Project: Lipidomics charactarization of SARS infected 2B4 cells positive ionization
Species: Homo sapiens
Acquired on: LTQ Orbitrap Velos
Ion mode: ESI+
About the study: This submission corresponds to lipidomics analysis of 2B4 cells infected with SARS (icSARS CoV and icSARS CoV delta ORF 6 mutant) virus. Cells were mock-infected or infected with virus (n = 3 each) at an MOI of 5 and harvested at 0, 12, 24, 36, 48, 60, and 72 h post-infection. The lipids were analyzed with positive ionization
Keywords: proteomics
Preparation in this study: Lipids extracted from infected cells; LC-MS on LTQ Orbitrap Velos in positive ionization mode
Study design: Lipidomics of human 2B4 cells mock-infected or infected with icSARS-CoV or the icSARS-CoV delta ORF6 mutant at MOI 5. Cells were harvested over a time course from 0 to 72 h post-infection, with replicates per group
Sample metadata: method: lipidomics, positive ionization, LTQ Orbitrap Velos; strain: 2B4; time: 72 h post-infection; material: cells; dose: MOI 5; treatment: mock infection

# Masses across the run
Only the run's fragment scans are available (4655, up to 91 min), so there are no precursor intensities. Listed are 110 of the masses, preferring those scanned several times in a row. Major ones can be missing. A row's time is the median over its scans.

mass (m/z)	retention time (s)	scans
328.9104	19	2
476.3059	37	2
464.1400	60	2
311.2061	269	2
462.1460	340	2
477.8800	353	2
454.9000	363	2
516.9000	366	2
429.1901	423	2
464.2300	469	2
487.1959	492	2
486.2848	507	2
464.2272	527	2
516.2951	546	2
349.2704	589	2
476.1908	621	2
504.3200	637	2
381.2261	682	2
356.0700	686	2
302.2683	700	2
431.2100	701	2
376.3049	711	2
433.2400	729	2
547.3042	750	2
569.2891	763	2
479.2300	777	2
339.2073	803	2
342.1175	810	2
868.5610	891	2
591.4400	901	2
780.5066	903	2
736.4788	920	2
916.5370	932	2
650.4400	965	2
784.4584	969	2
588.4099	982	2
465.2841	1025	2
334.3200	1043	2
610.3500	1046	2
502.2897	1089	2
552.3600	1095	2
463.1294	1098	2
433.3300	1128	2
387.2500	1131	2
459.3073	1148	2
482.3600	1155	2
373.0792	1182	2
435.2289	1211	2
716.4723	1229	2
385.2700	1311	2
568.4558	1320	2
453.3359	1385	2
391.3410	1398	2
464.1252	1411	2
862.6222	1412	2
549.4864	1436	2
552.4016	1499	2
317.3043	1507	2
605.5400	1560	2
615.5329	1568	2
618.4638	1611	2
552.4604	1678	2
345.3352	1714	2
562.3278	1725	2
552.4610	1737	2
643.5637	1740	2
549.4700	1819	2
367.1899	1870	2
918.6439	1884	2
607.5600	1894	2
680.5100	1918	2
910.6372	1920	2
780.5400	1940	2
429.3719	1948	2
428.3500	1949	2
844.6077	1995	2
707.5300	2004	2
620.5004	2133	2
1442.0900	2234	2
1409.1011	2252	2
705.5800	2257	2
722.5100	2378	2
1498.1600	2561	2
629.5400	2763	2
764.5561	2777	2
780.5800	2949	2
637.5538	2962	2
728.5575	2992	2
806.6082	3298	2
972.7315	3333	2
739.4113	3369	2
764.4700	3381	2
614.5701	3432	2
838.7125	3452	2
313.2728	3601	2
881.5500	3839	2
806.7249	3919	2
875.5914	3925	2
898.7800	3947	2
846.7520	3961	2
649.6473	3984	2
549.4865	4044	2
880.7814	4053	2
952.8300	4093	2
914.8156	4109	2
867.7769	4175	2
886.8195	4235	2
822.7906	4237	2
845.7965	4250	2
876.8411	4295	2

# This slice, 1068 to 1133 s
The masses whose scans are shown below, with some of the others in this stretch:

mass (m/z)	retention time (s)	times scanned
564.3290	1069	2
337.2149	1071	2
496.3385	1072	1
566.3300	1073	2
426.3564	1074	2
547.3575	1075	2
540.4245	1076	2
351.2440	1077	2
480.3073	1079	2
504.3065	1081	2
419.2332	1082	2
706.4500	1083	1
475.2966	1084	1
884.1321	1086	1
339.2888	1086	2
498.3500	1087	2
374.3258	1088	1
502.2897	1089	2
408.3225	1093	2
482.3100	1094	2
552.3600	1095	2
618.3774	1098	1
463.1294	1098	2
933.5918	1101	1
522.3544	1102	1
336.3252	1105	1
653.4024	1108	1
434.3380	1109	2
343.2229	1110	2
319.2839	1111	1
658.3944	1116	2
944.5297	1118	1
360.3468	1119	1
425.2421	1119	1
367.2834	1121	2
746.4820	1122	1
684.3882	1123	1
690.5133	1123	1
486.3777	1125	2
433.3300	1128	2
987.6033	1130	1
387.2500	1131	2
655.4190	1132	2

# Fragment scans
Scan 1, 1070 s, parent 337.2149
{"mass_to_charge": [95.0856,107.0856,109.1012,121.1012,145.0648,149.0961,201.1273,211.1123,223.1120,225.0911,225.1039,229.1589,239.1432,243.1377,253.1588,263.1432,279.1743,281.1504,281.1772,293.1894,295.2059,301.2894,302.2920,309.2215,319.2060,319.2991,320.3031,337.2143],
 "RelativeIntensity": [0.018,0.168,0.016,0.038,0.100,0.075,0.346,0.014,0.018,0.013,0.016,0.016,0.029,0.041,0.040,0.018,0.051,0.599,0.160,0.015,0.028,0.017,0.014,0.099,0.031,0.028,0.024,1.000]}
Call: Mass differences fit CO to 309.2215. Fragments with one fitting formula: 149.0961 C10H13O+, 121.1012 C9H13+, 107.0856 C8H11+.

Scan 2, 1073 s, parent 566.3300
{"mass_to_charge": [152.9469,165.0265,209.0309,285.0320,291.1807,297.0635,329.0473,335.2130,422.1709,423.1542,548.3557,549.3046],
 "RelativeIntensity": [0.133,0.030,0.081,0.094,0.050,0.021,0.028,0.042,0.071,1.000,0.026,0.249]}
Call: Level 4: C27H50N3O6P | [M+Na]+.
Annotated peaks: 422.1709: C19H30NNaO6P+ (C8H20N2 lost); 549.3046: C27H47N2NaO6P+ (NH3 lost)

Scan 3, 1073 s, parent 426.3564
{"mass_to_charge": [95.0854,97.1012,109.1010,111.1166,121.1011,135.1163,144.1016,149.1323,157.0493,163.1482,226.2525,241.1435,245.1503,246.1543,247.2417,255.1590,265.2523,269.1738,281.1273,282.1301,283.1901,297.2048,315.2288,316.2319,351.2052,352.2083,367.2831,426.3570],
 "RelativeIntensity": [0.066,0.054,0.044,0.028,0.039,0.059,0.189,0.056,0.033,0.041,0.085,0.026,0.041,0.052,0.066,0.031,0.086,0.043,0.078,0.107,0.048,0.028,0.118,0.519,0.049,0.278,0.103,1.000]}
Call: Composition C25H48NO4+; not identified further.

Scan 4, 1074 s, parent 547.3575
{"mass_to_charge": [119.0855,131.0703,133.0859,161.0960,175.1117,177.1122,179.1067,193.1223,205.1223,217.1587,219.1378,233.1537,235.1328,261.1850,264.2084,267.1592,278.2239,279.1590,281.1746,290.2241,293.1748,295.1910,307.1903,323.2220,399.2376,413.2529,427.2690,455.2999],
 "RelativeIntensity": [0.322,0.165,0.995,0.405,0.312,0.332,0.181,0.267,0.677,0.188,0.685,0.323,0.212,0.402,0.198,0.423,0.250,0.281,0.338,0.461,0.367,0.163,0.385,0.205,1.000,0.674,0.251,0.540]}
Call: Ranked ion formulas (unconfirmed): C27H51N2O9+ 0.32. Fragments with one fitting formula: 133.0859 C6H13O3+, 131.0703 C6H11O3+, 119.0855 C9H11+. Commonly read as 133.0859 (polyethylene glycol unit), though other structures fit.

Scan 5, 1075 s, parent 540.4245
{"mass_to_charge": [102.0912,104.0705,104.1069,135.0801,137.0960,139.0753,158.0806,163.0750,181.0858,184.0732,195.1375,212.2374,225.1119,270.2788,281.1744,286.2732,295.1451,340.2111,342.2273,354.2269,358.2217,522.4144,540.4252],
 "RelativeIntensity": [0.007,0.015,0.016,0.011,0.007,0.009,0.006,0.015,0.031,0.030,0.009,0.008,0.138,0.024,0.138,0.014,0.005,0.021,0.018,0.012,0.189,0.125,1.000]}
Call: Composition C31H58NO6+; not identified further. Estimated probability 0.95. Likely class: Fatty Acyls.
Annotated peaks: 104.0705: C4H10NO2+; 104.1069: C5H14NO+; 135.0801: C9H11O+; 139.0753: C8H11O2+; 163.0750: C10H11O2+; 181.0858: C10H13O3+; 195.1375: C12H19O2+; 212.2374: C14H30N+; 225.1119: C12H17O4+; 270.2788: C17H36NO+; 281.1744: C16H25O4+; 286.2732: C17H36NO2+; 340.2111: C18H30NO5+; 342.2273: C18H32NO5+ (C13H26O lost); 354.2269: C19H32NO5+ (C12H26O lost); 358.2217: C18H32NO6+ (C13H26 lost); 522.4144: C31H56NO5+ (H2O lost); 540.4252: precursor

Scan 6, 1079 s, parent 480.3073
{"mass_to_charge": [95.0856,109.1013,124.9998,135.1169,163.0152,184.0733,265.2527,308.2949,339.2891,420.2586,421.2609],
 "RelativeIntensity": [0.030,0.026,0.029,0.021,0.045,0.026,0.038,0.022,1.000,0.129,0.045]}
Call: Lipid: LPE 18:1 (C23H46NO7P, [M+H]+).
Annotated peaks: 163.0152: C5H8O4P+; 339.2891: C21H39O3+ (C2H8NO4P lost)

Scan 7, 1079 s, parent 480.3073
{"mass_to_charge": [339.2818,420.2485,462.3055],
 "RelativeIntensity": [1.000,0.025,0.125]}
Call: Composition C23H47NO7P+; not identified further. Estimated probability 0.96. Likely class: Glycerophospholipids.

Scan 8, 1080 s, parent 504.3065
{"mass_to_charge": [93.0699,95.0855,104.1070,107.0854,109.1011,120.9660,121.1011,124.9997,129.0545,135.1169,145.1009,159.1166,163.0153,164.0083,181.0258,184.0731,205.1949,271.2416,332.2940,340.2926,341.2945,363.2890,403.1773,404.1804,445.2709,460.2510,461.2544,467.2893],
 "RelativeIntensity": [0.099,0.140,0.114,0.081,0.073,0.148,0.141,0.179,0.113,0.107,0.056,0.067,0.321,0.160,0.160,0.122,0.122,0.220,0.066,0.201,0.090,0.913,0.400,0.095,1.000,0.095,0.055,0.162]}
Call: Composition C25H47NO7P+; not identified further. Estimated probability 1.00. Likely class: Glycerophospholipids.
Annotated peaks: 93.0699: C7H9+; 95.0855: C7H11+; 104.1070: C5H14NO+; 107.0854: C8H11+; 109.1011: C8H13+; 121.1011: C9H13+; 124.9997: C2H6O4P+; 129.0545: C6H9O3+; 135.1169: C10H15+; 145.1009: C11H13+; 159.1166: C12H15+; 163.0153: C5H8O4P+; 181.0258: C5H10O5P+; 184.0731: C5H15NO4P+; 205.1949: C15H25+; 271.2416: C20H31+; 332.2940: C22H38NO+ (C3H9O6P lost); 363.2890: C23H39O3+ (C2H8NO4P lost); 445.2709: C23H42O6P+ (C2H5NO lost)

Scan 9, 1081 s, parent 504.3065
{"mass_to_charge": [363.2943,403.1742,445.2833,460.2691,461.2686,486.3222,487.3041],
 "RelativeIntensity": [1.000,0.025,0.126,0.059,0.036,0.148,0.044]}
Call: Tentative composition C25H47NO7P+. This scan alone may not settle the call.

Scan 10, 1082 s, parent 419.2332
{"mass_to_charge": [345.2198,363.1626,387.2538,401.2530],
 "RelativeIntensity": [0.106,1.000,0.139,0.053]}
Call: Tentative composition C24H36O4P+. May be an in-source fragment. Much of the strong signal is not assigned to this ion.

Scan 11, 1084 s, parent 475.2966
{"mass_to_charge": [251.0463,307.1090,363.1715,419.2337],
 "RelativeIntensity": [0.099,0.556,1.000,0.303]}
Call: C28H44O4P+; most likely C28H43O4P as [M+H]+. No structure assigned. Estimated probability 0.99. Likely class: Organic phosphoric acids and derivatives.
Annotated peaks: 251.0463: C12H12O4P+; 307.1090: C16H20O4P+ (C12H24 lost); 363.1715: C20H28O4P+ (C8H16 lost); 419.2337: C24H36O4P+ (C4H8 lost)
Structure candidates for C28H43O4P [M+H]+, most likely first: bis(2,4-ditert-butylphenyl) hydrogen phosphate, CC(C)(C)c1ccc(OP(=O)(O)Oc2ccc(C(C)(C)C)cc2C(C)(C)C)c(C(C)(C)C)c1 (0.36); not listed (0.64)

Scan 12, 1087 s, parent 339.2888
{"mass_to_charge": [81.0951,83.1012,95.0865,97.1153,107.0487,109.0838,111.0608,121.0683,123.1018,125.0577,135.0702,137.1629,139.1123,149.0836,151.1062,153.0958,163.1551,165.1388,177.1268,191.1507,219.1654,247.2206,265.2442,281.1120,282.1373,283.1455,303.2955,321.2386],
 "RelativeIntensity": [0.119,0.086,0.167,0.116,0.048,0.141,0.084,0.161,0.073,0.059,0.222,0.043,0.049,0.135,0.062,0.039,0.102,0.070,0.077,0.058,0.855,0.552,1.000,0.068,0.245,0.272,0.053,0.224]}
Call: Composition C21H39O3+; not identified further. This scan alone may not settle the call. Much of the strong signal is not assigned to this ion.

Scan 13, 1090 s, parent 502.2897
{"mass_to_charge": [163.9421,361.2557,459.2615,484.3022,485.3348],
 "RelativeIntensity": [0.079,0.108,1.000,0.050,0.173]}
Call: Composition C23H46NNaO7P+; not identified further. This scan alone may not settle the call. Much of the strong signal is not assigned to this ion.

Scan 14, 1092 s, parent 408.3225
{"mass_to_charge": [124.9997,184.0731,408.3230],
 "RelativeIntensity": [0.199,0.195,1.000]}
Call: Composition C21H47NO4P+; not identified further. Estimated probability 1.00. Likely class: Organonitrogen compounds.
Annotated peaks: 124.9997: C2H6O4P+; 184.0731: C5H15NO4P+; 408.3230: precursor

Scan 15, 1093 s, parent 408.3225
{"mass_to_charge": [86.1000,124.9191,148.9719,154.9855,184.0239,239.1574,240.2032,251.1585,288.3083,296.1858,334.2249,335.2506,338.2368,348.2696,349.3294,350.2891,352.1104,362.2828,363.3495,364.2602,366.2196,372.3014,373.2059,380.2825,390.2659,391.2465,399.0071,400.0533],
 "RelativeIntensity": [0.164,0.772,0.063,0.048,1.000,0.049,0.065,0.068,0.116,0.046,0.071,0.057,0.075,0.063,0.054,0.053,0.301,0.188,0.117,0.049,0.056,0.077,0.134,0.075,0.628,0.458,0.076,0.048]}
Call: Tentative composition C21H47NO4P+.

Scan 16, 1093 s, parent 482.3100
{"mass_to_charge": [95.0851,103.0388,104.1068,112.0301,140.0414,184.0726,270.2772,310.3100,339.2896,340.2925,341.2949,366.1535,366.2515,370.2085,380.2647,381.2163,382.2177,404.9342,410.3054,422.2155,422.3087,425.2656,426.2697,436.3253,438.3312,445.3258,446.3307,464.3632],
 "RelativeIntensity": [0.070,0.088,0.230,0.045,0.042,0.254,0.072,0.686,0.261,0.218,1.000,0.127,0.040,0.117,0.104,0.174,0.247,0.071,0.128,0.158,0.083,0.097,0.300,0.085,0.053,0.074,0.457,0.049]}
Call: Fragments with one fitting formula: 104.1068 C5H14NO+, 103.0388 C4H7O3+, 95.0851 C7H11+. Commonly read as 104.1068 (choline), though other structures fit.

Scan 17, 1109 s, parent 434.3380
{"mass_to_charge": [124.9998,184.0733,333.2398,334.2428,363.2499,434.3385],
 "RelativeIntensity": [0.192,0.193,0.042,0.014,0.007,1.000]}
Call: C23H49NO4P+; most likely C23H48NO4P as [M+H]+. No structure assigned. Estimated probability 0.82. Likely class: Organonitrogen compounds.
Annotated peaks: 124.9998: C2H6O4P+; 184.0733: C5H15NO4P+; 434.3385: precursor

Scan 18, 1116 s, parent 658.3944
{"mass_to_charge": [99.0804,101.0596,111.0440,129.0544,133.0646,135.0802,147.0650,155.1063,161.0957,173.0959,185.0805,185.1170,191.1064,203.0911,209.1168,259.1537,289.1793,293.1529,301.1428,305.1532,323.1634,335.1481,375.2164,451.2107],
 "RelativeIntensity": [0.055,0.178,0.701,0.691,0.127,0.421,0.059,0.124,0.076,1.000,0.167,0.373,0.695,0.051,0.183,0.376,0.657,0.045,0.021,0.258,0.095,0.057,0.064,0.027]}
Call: C37H56NO9+; most likely C37H52O9 as [M+NH4]+. No structure assigned. Estimated probability 0.92. Likely class: Benzene and substituted derivatives.
Annotated peaks: 99.0804: C6H11O+; 101.0596: C5H9O2+; 111.0440: C6H7O2+; 129.0544: C6H9O3+; 133.0646: C9H9O+; 135.0802: C9H11O+; 147.0650: C6H11O4+; 155.1063: C9H15O2+; 161.0957: C11H13O+; 173.0959: C12H13O+; 185.0805: C9H13O4+; 185.1170: C10H17O3+; 191.1064: C12H15O2+; 203.0911: C9H15O5+; 209.1168: C12H17O3+; 259.1537: C13H23O5+; 289.1793: C18H25O3+; 293.1529: C20H21O2+; 305.1532: C21H21O2+; 323.1634: C21H23O3+; 335.1481: C18H23O6+; 375.2164: C22H31O5+

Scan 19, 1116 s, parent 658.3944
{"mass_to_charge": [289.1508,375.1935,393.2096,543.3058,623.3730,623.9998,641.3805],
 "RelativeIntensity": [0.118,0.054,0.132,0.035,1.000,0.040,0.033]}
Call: Composition C37H56NO9+; not identified further. This scan alone may not settle the call. Much of the strong signal is not assigned to this ion.

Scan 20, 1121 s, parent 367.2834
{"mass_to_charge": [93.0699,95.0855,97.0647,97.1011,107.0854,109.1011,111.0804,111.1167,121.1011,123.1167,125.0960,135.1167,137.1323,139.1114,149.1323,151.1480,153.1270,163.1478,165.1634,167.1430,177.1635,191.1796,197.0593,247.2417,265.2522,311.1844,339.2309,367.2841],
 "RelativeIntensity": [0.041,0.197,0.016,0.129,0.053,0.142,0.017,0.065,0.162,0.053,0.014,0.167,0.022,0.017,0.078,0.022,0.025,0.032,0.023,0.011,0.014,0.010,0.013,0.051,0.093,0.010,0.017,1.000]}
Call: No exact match. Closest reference: MG 18:1 ([M+H-H2O]+ 339.2894), shifted by +27.9949 (+CO). (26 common, 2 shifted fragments) That gives C22H39O4+. The link is tentative.
Annotated peaks: 93.0699: C7H9+; 95.0855: C7H11+; 97.0647: C6H9O+; 97.1011: C7H13+; 107.0854: C8H11+; 109.1011: C8H13+; 111.0804: C7H11O+; 111.1167: C8H15+; 121.1011: C9H13+; 123.1167: C9H15+; 125.0960: C8H13O+; 135.1167: C10H15+; 137.1323: C10H17+; 139.1114: C9H15O+; 149.1323: C11H17+; 151.1480: C11H19+; 153.1270: C10H17O+; 163.1478: C12H19+; 165.1634: C12H21+; 167.1430: C11H19O+; 177.1635: C13H21+ (C9H18O4 lost); 191.1796: C14H23+ (C8H16O4 lost); 247.2417: C18H31+ (C4H8O4 lost); 265.2522: C18H33O+ (C4H6O3 lost); 367.2841: precursor

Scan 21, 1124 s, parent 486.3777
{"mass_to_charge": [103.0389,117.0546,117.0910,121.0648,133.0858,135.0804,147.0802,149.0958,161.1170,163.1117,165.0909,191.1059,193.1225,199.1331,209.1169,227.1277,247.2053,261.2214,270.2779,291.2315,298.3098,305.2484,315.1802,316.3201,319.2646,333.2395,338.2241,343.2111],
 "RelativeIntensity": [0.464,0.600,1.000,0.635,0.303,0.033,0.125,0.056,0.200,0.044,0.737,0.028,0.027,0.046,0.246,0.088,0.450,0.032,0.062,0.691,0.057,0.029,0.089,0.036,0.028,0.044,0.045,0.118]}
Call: [M+NH4]+ of C27H48O6, probably CCCCCCCCCc1ccc(OCCOCCOCCOCCOCCOCC)cc1. Estimated probability 0.73.
Annotated peaks: 103.0389: C4H7O3+; 117.0546: C5H9O3+; 117.0910: C6H13O2+ from *CCOCCOCC; 121.0648: C8H9O+; 147.0802: C10H11O+; 149.0958: C10H13O+; 161.1170: C8H17O3+ from *CCOCCOCCOCC; 163.1117: C11H15O+; 165.0909: C10H13O2+; 199.1331: C11H19O3+; 209.1169: C12H17O3+; 227.1277: C12H19O4+; 247.2053: C17H27O+ from *CCOc1ccc(CCCCCCCCC)cc1; 270.2779: C17H36NO+; 298.3098: C19H40NO+ (C8H12O5 lost); 315.1802: C16H27O6+ (C11H25N lost); 343.2111: C18H31O6+ from *c1ccc(OCCOCCOCCOCCOCCOCC)cc1
Structure candidates for C27H48O6 [M+NH4]+, most likely first: CCCCCCCCCc1ccc(OCCOCCOCCOCCOCCOCC)cc1 (0.73); not listed (0.27)

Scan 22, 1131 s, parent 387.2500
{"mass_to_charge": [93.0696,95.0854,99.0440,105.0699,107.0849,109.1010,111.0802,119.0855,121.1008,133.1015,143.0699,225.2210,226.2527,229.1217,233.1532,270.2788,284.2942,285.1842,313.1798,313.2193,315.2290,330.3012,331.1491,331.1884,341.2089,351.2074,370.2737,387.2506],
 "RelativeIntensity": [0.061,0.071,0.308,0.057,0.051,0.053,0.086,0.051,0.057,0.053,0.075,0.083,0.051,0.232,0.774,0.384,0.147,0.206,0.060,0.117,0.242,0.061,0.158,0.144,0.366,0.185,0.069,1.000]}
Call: C24H35O4+; most likely C24H34O4 as [M+H]+. No structure assigned. Estimated probability 0.71.
Annotated peaks: 93.0696: C7H9+; 95.0854: C7H11+; 99.0440: C5H7O2+; 105.0699: C8H9+; 107.0849: C8H11+; 109.1010: C8H13+; 111.0802: C7H11O+; 119.0855: C9H11+; 121.1008: C9H13+; 133.1015: C10H13+; 143.0699: C7H11O3+; 225.2210: C15H29O+ (C9H6O3 lost); 229.1217: C15H17O2+ (C9H18O2 lost); 233.1532: C15H21O2+ (C9H14O2 lost); 285.1842: C19H25O2+ (C5H10O2 lost); 313.1798: C20H25O3+ (C4H10O lost); 331.1884: C20H27O4+ (C4H8 lost); 387.2506: precursor

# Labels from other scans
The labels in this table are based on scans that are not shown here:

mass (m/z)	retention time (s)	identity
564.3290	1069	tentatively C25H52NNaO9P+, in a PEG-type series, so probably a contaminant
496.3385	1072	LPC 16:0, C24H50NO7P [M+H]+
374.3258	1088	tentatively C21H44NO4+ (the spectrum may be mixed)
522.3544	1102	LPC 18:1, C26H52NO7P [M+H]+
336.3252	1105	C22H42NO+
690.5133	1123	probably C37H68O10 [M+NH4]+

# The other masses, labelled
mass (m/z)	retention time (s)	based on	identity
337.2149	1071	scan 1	no label
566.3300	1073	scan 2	probably C27H50N3O6P [M+Na]+
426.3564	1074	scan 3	probably C25H48NO4+
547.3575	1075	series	probably an ethoxylated polymer, one of a series with steps of C2H4O
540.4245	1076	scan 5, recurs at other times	C31H58NO6+ (perhaps background, or a peak's tail)
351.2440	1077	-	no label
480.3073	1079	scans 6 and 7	LPE 18:1, C23H46NO7P [M+H]+
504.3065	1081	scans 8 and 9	C25H47NO7P+
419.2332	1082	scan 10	tentatively C24H36O4P+ (the spectrum may be mixed)
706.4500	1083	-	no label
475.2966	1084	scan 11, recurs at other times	probably C28H43O4P [M+H]+ (perhaps background, or a peak's tail)
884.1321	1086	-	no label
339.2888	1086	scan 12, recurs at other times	probably C21H39O3+ (the spectrum may be mixed) (perhaps background, or a peak's tail)
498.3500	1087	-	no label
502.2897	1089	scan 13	probably C23H46NNaO7P+ (the spectrum may be mixed)
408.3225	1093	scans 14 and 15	C21H47NO4P+
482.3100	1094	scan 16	no label
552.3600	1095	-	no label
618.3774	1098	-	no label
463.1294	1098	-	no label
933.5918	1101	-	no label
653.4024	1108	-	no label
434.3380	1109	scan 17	probably C23H48NO4P [M+H]+
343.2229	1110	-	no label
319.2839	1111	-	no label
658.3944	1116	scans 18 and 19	probably C37H52O9 [M+NH4]+
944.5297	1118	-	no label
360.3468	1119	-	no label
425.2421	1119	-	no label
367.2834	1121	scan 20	C22H39O4+
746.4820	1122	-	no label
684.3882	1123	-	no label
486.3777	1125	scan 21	likely CCCCCCCCCc1ccc(OCCOCCOCCOCCOCCOCC)cc1, C27H48O6 [M+NH4]+, usually a lab contaminant
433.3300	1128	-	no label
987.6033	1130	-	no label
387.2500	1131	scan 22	probably C24H34O4 [M+H]+
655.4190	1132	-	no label